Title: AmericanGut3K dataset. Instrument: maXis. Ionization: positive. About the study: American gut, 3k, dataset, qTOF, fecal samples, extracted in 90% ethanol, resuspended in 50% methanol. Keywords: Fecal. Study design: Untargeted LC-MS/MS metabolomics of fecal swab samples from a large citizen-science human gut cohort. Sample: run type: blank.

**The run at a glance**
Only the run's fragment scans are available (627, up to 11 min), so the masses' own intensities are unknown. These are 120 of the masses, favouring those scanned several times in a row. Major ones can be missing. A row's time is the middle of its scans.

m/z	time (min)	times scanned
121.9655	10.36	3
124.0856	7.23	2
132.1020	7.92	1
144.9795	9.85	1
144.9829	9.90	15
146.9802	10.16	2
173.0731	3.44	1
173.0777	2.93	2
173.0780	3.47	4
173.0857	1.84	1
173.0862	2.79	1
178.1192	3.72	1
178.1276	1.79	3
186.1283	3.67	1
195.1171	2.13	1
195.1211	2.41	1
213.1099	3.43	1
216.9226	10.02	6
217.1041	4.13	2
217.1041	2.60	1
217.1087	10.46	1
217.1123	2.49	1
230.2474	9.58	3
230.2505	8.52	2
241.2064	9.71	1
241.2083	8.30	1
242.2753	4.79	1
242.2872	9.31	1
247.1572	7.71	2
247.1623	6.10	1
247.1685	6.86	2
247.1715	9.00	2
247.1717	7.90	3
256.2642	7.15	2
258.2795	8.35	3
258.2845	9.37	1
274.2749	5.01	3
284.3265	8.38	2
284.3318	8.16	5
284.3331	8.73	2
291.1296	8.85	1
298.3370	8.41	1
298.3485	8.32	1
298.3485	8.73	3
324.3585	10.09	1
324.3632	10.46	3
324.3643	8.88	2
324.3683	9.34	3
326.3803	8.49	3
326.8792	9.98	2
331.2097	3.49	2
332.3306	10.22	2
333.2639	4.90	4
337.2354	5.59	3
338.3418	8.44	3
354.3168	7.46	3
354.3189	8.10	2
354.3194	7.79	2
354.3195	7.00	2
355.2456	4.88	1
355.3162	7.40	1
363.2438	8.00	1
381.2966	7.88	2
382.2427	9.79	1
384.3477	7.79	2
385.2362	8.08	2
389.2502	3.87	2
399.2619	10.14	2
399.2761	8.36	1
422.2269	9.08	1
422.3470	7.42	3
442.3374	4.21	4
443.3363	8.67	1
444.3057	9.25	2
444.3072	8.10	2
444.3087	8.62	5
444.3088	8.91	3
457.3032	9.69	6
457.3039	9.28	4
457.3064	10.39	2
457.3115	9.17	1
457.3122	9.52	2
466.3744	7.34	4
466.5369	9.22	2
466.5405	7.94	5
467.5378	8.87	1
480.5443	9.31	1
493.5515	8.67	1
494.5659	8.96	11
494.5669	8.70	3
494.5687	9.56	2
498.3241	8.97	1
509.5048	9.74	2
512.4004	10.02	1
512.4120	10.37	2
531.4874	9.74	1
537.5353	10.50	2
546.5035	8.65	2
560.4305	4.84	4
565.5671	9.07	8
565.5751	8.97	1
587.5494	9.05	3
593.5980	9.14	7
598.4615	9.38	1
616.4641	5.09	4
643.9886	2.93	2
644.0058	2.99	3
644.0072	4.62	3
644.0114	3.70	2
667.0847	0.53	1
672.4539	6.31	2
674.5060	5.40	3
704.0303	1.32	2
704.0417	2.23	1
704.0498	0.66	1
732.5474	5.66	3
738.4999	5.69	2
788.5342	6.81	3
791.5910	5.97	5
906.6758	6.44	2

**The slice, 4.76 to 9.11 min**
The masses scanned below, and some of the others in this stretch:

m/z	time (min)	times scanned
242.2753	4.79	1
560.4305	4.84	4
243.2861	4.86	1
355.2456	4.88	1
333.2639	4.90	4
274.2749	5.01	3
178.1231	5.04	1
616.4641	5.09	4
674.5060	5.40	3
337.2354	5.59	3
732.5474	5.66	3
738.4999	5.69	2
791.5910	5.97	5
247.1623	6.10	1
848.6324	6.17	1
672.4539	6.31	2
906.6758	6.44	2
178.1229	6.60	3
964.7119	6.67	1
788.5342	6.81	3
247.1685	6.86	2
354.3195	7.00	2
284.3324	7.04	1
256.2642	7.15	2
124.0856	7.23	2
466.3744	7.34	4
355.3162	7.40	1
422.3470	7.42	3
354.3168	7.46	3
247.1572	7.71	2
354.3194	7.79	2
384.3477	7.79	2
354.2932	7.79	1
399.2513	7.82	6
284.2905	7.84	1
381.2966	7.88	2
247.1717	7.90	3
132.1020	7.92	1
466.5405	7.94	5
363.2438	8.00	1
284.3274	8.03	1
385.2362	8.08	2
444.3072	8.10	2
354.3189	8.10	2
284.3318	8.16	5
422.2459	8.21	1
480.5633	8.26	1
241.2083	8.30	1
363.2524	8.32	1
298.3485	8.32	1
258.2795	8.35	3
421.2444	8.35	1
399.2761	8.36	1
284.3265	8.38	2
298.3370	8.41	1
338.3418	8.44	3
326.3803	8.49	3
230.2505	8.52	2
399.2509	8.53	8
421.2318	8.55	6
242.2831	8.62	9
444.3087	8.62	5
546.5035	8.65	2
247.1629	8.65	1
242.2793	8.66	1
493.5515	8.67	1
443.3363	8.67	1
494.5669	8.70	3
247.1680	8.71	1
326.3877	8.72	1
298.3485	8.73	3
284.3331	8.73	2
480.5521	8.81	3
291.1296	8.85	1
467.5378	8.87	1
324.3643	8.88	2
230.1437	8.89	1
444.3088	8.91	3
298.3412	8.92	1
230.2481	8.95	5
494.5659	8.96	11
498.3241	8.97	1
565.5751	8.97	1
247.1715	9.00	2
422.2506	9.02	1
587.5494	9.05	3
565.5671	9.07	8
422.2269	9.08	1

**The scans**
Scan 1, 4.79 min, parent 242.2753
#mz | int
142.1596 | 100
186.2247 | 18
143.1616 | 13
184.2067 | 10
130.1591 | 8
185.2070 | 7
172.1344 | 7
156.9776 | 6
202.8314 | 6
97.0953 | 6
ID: Unknown.

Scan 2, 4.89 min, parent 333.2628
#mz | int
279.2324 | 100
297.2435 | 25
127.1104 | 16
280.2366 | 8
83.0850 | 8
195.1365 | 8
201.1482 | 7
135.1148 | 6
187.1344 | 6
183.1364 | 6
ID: Ion C18H37O5+, likely [M+H]+ of C18H36O5; structure open. (p = 0.96).
Fragment ions:
  83.0850 C6H11+
  183.1364 C11H19O2+
  201.1482 C11H21O3+ (loss of C7H16O2)
  279.2324 C18H31O2+ (loss of 3 H2O)
  297.2435 C18H33O3+ (loss of 2 H2O)
Structure candidates for C18H36O5 [M+H]+, most likely first:
  9% 10,11,12-trihydroxyoctadecanoic acid, CCCCCCC(O)C(O)C(O)CCCCCCCCC(=O)O
  4% 9,11,12-trihydroxyoctadecanoic acid, CCCCCCC(O)C(O)CC(O)CCCCCCCC(=O)O
  4% 9,10,12-trihydroxyoctadecanoic acid, CCCCCCC(O)CC(O)C(O)CCCCCCCC(=O)O
  3% Isophloionolic acid, O=C(O)CCCCCCCC(O)C(O)CCCCCCCCO
  80% other

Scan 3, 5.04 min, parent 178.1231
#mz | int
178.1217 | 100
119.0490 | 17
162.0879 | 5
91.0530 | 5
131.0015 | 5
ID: Ion formula C11H16NO+; adduct and structure open. (p = 1.00).
Fragment ions:
  91.0530 C7H7+ (loss of C4H9NO)
  119.0490 C8H7O+ (loss of C3H9N)
  178.1217 C11H16NO+ (precursor)

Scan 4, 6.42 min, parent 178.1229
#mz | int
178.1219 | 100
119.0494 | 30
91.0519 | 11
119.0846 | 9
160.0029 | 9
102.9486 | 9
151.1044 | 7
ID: Ion formula C11H16NO+; adduct and structure open. (p = 0.98).
Fragment ions:
  119.0494 C8H7O+ (loss of C3H9N)
  119.0846 C9H11+ (loss of C2H5NO)
  178.1219 C11H16NO+ (precursor)

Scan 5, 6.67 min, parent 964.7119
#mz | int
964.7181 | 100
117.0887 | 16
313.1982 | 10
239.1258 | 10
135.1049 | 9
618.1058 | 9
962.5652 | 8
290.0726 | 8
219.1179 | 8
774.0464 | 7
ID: Ion formula probably C48H102NO17+. A better scan would help confirm this.

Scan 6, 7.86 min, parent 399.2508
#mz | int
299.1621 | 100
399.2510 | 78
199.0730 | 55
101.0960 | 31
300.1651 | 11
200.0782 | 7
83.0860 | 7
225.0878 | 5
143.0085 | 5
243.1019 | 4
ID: Tri(butoxyethyl)phosphate, C18H39O7P, [M+H]+, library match (level 2). SMILES CCCCOCCOP(=O)(OCCOCCCC)OCCOCCCC. Class: Organic acids and derivatives > Organic phosphoric acids and derivatives.
Fragment ions:
  83.0860 C6H11+
  101.0960 C6H13O+
  199.0730 C6H16O5P+
  225.0878 C8H18O5P+ (loss of C10H22O2)
  299.1621 C12H28O6P+ (loss of C6H12O)
  399.2510 C18H40O7P+ (precursor)

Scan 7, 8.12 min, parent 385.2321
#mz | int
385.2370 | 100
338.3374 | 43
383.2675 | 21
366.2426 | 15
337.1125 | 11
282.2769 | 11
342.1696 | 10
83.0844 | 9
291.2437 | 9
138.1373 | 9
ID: By mass alone: 83.0844 C6H11+.

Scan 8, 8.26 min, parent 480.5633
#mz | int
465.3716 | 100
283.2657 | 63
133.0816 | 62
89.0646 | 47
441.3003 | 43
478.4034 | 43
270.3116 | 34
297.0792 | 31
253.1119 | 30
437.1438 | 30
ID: No confident match or formula.

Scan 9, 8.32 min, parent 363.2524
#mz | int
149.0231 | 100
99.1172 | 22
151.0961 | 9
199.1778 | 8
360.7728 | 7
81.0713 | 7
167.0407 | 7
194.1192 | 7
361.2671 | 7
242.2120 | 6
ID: Ion C22H35O4+, likely [M+H]+ of C22H34O4; structure open. (p = 0.72). Class: Benzene and substituted derivatives.
Fragment ions:
  99.1172 C7H15+
  149.0231 C8H5O3+
  151.0961 C6H15O4+

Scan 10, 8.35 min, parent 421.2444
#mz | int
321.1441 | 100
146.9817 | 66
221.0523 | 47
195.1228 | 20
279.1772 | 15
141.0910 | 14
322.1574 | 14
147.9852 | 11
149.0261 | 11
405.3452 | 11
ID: By mass alone: 141.0910 C8H13O2+.

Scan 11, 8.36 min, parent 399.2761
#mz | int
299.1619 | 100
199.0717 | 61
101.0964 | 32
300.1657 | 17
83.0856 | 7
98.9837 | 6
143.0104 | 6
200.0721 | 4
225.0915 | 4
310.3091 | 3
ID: By mass alone: 101.0964 C6H13O+, 83.0856 C6H11+.

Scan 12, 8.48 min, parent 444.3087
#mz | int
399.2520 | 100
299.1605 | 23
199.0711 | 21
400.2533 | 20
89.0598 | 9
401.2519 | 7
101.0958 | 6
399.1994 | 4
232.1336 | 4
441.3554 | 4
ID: Precursor loses C2H7N to 399.2520. By mass alone: 89.0598 C4H9O2+.

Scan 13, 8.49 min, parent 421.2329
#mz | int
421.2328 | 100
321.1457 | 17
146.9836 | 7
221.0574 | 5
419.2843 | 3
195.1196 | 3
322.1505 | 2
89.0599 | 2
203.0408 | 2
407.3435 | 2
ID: Ion formula C18H39NaO7P+; adduct and structure open.

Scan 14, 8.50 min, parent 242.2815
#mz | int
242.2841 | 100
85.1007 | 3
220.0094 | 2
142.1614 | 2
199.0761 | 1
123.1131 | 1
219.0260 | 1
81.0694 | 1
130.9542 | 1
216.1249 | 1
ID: No confident match or formula.

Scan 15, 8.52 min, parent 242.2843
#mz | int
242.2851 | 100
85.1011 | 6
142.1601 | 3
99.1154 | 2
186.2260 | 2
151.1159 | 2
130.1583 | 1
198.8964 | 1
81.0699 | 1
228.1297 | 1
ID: Ion formula C16H36N+; adduct and structure open.

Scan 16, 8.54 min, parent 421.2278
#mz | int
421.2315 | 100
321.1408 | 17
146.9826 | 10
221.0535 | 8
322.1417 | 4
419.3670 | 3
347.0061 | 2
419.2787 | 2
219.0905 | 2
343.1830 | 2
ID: Unassigned.

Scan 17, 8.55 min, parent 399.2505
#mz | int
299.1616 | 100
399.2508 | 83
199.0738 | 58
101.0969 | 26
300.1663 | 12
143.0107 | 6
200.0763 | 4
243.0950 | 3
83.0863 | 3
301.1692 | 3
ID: Neutral formula C18H39O7P ([M+H]+); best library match Tri(butoxyethyl)phosphate, SMILES CCCCOCCOP(=O)(OCCOCCCC)OCCOCCCC.
Fragment ions:
  83.0863 C6H11+
  101.0969 C6H13O+
  143.0107 C2H8O5P+
  299.1616 C12H28O6P+ (loss of C6H12O)
  399.2508 C18H40O7P+ (precursor)

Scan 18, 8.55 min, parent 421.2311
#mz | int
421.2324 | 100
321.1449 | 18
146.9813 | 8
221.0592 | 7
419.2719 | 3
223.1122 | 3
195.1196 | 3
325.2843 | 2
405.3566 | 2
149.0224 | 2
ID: [M+Na]+ of C18H39O7P; best candidate, uncertain: Tri(butoxyethyl)phosphate, CCCCOCCOP(=O)(OCCOCCCC)OCCOCCCC. (p = 0.61). Class: Organic phosphoric acids and derivatives.
Fragment ions:
  146.9813 C2H5NaO4P+
  321.1449 C12H27NaO6P+ (loss of C6H12O)
  421.2324 C18H39NaO7P+ (precursor)
Structure candidates for C18H39O7P [M+Na]+, most likely first:
  69% Tri(butoxyethyl)phosphate, CCCCOCCOP(=O)(OCCOCCCC)OCCOCCCC
  31% other

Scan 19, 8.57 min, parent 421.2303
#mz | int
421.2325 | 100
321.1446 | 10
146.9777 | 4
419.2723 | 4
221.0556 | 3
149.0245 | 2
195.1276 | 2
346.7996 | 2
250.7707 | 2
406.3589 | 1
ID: [M+Na]+ of C18H39O7P; best candidate, uncertain: Tri(butoxyethyl)phosphate, CCCCOCCOP(=O)(OCCOCCCC)OCCOCCCC.

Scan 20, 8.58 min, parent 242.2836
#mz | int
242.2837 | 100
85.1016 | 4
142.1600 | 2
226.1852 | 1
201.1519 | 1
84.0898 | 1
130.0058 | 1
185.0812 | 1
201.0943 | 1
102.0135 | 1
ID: Ion formula C16H36N+; adduct and structure open.

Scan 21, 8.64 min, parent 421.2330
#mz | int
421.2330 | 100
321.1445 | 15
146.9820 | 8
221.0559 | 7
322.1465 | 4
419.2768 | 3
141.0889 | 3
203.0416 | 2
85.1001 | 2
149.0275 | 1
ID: [M+Na]+ of C18H39O7P; best candidate, uncertain: Tri(butoxyethyl)phosphate, CCCCOCCOP(=O)(OCCOCCCC)OCCOCCCC. (p = 0.61).
Fragment ions:
  85.1001 C6H13+
  141.0889 C6H14NaO2+
  146.9820 C2H5NaO4P+
  321.1445 C12H27NaO6P+ (loss of C6H12O)
  421.2330 C18H39NaO7P+ (precursor)
Structure candidates for C18H39O7P [M+Na]+, most likely first:
  73% Tri(butoxyethyl)phosphate, CCCCOCCOP(=O)(OCCOCCCC)OCCOCCCC
  27% other

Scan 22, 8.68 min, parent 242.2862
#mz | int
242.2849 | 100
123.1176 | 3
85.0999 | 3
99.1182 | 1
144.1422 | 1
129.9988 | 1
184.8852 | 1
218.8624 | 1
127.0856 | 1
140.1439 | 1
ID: No annotation.

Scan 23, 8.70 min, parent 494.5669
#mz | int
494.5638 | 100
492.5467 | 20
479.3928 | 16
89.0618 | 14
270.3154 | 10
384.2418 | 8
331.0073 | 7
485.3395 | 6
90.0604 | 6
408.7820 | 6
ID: Ion formula probably C34H72N+.

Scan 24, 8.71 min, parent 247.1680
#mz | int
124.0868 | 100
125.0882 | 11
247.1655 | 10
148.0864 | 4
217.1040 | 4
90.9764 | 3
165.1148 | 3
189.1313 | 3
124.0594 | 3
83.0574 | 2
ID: Ion formula probably C12H19N6+. A better scan would help confirm this. (p = 0.64).
Fragment ions:
  124.0868 C6H10N3+ (loss of C6H9N3)
  148.0864 C8H10N3+ (loss of C4H9N3)
  247.1655 C12H19N6+ (precursor)

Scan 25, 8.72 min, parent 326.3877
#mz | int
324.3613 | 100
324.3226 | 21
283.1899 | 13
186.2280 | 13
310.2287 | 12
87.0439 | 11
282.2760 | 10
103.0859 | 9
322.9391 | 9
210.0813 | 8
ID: By mass alone: 103.0859 C4H11N2O+, 87.0439 C4H7O2+.

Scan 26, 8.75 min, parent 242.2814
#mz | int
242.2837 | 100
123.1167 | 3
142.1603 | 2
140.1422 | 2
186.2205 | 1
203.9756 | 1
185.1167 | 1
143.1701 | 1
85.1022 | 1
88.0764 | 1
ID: No annotation.

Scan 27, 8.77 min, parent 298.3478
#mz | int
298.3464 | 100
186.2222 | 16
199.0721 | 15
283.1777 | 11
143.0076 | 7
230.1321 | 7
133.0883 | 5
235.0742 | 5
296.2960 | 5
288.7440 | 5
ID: Ion formula probably C20H44N+.

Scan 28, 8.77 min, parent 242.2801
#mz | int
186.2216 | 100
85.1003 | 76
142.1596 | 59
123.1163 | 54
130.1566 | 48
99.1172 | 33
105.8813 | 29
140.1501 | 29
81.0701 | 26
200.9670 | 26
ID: Not annotated.

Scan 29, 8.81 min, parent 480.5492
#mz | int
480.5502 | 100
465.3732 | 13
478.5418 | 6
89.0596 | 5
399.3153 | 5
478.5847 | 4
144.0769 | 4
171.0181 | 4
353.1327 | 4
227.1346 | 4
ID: Ion formula probably C33H70N+.

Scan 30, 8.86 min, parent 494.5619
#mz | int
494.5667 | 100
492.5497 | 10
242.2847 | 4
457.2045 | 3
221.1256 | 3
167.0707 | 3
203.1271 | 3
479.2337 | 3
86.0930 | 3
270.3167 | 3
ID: By mass alone: 167.0707 C9H11O3+.

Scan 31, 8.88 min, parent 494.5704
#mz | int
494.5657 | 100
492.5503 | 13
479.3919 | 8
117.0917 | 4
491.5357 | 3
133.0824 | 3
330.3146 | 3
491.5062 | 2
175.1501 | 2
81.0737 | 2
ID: By mass alone: 117.0917 C6H13O2+.

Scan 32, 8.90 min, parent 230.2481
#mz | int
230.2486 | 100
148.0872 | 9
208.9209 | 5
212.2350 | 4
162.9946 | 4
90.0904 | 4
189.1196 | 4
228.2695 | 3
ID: Ion formula probably C14H32NO+.

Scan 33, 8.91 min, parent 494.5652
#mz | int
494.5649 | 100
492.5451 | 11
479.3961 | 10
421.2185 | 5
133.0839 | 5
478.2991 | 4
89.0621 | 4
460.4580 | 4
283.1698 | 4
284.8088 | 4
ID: Ion formula probably C34H72N+.

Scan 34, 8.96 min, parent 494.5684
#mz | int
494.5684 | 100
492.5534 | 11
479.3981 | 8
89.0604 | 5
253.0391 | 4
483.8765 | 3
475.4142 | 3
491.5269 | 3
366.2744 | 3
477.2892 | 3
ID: Ion formula probably C34H72N+. A better scan would help confirm this.

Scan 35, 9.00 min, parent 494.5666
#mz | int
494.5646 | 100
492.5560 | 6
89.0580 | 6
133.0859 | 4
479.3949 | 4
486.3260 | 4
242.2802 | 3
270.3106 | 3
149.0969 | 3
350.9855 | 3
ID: Ion formula probably C34H72N+. A better scan would help confirm this.

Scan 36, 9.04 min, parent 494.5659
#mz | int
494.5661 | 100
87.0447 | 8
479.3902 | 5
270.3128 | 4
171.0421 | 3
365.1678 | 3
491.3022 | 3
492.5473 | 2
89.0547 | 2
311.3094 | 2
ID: Ion formula probably C34H72N+.

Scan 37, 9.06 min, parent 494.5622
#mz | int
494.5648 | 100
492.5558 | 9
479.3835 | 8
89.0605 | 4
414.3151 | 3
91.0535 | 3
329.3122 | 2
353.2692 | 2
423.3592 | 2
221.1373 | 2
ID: Ion formula probably C34H72N+. A better scan would help confirm this.

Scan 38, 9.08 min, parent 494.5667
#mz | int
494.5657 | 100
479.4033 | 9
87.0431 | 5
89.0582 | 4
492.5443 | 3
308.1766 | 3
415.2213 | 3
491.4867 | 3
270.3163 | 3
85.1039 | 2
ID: Ion formula probably C34H72N+.

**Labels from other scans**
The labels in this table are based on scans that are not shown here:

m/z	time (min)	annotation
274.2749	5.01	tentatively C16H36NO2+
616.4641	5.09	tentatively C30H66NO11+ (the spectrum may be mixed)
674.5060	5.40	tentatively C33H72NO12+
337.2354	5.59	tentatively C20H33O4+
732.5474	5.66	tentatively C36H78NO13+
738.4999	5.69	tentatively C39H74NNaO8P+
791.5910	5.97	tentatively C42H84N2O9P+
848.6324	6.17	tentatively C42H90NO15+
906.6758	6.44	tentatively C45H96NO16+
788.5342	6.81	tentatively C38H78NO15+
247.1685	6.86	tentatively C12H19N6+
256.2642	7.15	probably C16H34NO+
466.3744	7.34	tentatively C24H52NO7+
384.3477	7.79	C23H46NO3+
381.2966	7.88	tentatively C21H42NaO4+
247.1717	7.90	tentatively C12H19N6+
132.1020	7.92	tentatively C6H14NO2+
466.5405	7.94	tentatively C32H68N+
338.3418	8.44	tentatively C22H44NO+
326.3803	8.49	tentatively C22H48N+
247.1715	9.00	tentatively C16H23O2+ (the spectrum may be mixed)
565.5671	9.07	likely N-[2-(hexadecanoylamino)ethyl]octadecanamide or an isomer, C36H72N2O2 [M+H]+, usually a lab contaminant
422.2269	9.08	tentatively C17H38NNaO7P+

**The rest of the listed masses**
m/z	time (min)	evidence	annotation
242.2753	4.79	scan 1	unknown
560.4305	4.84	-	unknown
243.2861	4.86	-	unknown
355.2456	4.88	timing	probably [M+Na]+ of the molecule that gives 333.2639 (C18H36O5)
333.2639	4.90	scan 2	probably C18H36O5 [M+H]+
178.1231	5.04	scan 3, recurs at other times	C11H16NO+ (perhaps background, or a peak's tail)
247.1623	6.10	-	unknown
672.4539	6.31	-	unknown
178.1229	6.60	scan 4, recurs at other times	C11H16NO+ (perhaps background, or a peak's tail)
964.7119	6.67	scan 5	tentatively C48H102NO17+
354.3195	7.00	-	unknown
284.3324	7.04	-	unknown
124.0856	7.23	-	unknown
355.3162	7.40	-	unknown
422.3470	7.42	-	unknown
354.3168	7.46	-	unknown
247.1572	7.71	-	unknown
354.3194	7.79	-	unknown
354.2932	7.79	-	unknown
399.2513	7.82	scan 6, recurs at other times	putatively Tri(butoxyethyl)phosphate, C18H39O7P [M+H]+, usually a lab contaminant (perhaps background, or a peak's tail)
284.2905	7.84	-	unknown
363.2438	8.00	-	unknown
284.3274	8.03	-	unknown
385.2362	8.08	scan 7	unknown
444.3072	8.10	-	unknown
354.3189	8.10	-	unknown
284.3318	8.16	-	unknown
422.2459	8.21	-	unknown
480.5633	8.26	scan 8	unknown
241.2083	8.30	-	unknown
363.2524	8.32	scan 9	probably C22H34O4 [M+H]+
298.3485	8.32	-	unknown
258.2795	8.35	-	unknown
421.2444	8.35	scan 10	unknown
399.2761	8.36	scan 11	unknown
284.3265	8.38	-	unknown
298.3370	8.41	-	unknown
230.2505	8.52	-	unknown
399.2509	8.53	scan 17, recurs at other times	putatively Tri(butoxyethyl)phosphate, C18H39O7P [M+H]+, usually a lab contaminant (perhaps background, or a peak's tail)
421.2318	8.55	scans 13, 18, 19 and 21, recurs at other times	tentatively Tri(butoxyethyl)phosphate, C18H39O7P [M+Na]+, usually a lab contaminant (perhaps background, or a peak's tail)
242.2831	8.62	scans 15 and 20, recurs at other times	probably C16H36N+ (perhaps background, or a peak's tail)
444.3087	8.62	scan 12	unknown
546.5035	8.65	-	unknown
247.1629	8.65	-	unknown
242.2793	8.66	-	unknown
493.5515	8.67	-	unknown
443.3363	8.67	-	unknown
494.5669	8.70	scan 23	tentatively C34H72N+
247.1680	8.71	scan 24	tentatively C12H19N6+
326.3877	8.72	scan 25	unknown
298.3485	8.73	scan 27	tentatively C20H44N+
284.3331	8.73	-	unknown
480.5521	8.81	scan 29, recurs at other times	tentatively C33H70N+ (perhaps background, or a peak's tail)
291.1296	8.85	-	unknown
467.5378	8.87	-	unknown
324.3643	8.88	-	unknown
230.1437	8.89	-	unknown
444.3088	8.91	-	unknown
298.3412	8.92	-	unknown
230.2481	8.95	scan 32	tentatively C14H32NO+
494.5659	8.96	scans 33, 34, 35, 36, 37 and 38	tentatively C34H72N+
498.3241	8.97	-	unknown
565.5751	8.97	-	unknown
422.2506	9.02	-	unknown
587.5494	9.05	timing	probably [M+Na]+ of the molecule that gives 565.5671 (likely N-[2-(hexadecanoylamino)ethyl]octadecanamide or an isomer), usually a lab contaminant

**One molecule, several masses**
- At 4.90 min, 2 masses probably come from one molecule, C18H36O5: 333.2639 [M+H]+ and 355.2456 [M+Na]+.
- At 9.07 min, 2 masses probably come from one molecule, likely N-[2-(hexadecanoylamino)ethyl]octadecanamide or an isomer (C36H72N2O2), usually a lab contaminant: 565.5671 [M+H]+ and 587.5494 [M+Na]+.